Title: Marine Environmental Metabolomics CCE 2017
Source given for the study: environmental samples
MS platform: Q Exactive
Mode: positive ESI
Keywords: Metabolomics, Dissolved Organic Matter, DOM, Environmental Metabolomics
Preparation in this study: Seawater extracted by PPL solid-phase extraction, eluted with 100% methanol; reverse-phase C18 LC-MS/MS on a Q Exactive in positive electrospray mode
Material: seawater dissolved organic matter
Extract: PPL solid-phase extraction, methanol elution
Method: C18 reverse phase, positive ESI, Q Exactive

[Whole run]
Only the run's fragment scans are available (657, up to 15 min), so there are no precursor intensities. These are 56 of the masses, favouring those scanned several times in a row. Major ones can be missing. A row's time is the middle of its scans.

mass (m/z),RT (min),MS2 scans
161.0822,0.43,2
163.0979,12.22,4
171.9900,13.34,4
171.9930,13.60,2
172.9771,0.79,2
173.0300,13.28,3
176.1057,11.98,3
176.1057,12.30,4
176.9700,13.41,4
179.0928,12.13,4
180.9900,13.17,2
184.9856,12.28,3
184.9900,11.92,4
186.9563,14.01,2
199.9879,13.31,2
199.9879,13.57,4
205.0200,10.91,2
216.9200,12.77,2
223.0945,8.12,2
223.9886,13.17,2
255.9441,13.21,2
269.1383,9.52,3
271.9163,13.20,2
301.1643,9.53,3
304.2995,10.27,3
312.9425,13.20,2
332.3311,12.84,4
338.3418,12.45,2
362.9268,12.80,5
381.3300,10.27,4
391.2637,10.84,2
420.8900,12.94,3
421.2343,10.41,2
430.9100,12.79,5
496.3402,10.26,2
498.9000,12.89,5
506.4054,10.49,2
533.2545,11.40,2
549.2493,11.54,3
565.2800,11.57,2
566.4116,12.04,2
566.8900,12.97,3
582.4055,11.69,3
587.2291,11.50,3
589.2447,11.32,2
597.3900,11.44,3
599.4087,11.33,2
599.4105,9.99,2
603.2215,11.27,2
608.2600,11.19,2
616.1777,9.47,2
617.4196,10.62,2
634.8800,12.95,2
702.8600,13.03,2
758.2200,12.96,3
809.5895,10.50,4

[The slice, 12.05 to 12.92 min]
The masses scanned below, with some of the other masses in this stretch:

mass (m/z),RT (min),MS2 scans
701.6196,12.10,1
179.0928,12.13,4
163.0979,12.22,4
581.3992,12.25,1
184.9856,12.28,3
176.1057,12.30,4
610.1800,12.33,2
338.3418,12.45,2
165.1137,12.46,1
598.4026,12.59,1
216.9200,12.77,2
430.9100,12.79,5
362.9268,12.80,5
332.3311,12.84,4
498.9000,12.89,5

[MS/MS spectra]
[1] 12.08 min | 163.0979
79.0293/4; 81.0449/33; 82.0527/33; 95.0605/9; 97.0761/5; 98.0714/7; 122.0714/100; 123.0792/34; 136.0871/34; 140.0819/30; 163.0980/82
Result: The ion is C8H11N4+. Confidence 1.00.
Assigned peaks: 79.0293: C4H3N2+ (loss of C4H8N2) | 81.0449: C4H5N2+ (loss of C4H6N2) | 95.0605: C5H7N2+ (loss of C3H4N2) | 97.0761: C5H9N2+ (loss of C3H2N2) | 98.0714: C4H8N3+ (loss of C4H3N) | 122.0714: C6H8N3+ (loss of C2H3N) | 123.0792: C6H9N3+• | 136.0871: C7H10N3+ (loss of HCN) | 163.0980: precursor

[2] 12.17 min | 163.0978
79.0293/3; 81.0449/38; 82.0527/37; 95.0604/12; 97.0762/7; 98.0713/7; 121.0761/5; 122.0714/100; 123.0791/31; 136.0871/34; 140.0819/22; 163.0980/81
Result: The ion is C8H11N4+. Confidence 1.00.
Assigned peaks: 81.0449: C4H5N2+ (loss of C4H6N2) | 95.0604: C5H7N2+ (loss of C3H4N2) | 97.0762: C5H9N2+ (loss of C3H2N2) | 98.0713: C4H8N3+ (loss of C4H3N) | 121.0761: C7H9N2+ (loss of CH2N2) | 122.0714: C6H8N3+ (loss of C2H3N) | 123.0791: C6H9N3+• | 136.0871: C7H10N3+ (loss of HCN) | 163.0980: precursor

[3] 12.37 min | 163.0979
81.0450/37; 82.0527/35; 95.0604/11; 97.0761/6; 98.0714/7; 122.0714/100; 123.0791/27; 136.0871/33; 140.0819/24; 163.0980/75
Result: The ion is C8H11N4+. Confidence 1.00.
Assigned peaks: 81.0450: C4H5N2+ (loss of C4H6N2) | 95.0604: C5H7N2+ (loss of C3H4N2) | 97.0761: C5H9N2+ (loss of C3H2N2) | 98.0714: C4H8N3+ (loss of C4H3N) | 122.0714: C6H8N3+ (loss of C2H3N) | 123.0791: C6H9N3+• | 136.0871: C7H10N3+ (loss of HCN) | 163.0980: precursor

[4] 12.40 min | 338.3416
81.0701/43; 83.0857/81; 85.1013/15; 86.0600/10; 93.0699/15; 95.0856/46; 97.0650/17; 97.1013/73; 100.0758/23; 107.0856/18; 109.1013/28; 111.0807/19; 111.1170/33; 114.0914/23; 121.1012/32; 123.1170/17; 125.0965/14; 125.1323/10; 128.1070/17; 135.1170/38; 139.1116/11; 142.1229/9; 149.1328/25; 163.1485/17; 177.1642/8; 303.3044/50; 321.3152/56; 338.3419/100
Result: Likely formula C22H43NO ([M+H]+, ion C22H44NO+). Confidence 0.97. Class: Fatty Acyls.
Assigned peaks: 81.0701: C6H9+ | 83.0857: C6H11+ | 85.1013: C6H13+ | 86.0600: C4H8NO+ | 93.0699: C7H9+ | 95.0856: C7H11+ | 97.0650: C6H9O+ | 97.1013: C7H13+ | 100.0758: C5H10NO+ | 107.0856: C8H11+ | 109.1013: C8H13+ | 111.0807: C7H11O+ | 111.1170: C8H15+ | 114.0914: C6H12NO+ | 121.1012: C9H13+ | 123.1170: C9H15+ | 125.0965: C8H13O+ | 125.1323: C9H17+ | 128.1070: C7H14NO+ | 135.1170: C10H15+ | 139.1116: C9H15O+ | 142.1229: C8H16NO+ | 149.1328: C11H17+ | 163.1485: C12H19+ | 177.1642: C13H21+ | 303.3044: C22H39+ (loss of H2O + NH3) | 321.3152: C22H41O+ (loss of NH3) | 338.3419: precursor

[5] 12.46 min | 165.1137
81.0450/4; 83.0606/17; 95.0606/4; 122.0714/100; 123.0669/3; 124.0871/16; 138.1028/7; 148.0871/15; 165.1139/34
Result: The ion is C8H13N4+. Confidence 1.00.
Assigned peaks: 83.0606: C4H7N2+ (loss of C4H6N2) | 95.0606: C5H7N2+ (loss of C3H6N2) | 122.0714: C6H8N3+ (loss of C2H5N) | 124.0871: C6H10N3+ (loss of C2H3N) | 138.1028: C7H12N3+ (loss of HCN) | 148.0871: C8H10N3+ (loss of NH3) | 165.1139: precursor

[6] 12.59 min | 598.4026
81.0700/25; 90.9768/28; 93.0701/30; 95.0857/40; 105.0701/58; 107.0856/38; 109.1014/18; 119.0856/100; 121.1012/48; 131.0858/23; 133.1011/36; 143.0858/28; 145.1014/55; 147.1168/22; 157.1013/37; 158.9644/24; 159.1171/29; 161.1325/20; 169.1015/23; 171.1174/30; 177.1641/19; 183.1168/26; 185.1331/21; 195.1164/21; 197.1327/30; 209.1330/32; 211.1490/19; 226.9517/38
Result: By mass alone: 171.1174 C13H15+, 169.1015 C13H13+, 161.1325 C12H17+, 159.1171 C12H15+, 157.1013 C12H13+, 147.1168 C11H15+, 145.1014 C11H13+, 143.0858 C11H11+, 133.1011 C10H13+, 131.0858 C10H11+, 121.1012 C9H13+, 119.0856 C9H11+, 109.1014 C8H13+, 107.0856 C8H11+, 105.0701 C8H9+, 95.0857 C7H11+, 93.0701 C7H9+, 81.0700 C6H9+.

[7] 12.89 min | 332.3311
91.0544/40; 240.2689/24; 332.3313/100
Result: Benzyl-dimethyl-tetradecylammonium, CCCCCCCCCCCCCC[N+](C)(C)Cc1ccccc1 or a close isomer (C23H42N, [M]+). Confidence 0.99. Class: Benzene and substituted derivatives.
Assigned peaks: 91.0544: C7H7+ | 240.2689: C16H34N+ (loss of C7H8) | 332.3313: precursor

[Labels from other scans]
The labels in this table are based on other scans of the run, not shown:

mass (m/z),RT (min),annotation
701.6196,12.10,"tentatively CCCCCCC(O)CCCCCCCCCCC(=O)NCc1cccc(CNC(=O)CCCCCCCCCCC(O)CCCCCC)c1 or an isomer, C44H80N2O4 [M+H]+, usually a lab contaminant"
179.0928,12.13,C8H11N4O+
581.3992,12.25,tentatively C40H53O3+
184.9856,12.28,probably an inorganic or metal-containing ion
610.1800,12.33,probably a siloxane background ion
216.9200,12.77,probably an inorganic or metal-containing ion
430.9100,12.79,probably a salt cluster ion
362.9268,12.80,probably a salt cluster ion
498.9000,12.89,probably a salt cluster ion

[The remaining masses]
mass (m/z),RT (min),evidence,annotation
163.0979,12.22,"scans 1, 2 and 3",C8H11N4+
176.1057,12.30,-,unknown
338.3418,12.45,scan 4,probably C22H43NO [M+H]+
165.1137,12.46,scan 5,C8H13N4+
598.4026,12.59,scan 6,unknown
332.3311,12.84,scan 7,"Benzyl-dimethyl-tetradecylammonium or an isomer, C23H42N [M]+, usually a lab contaminant"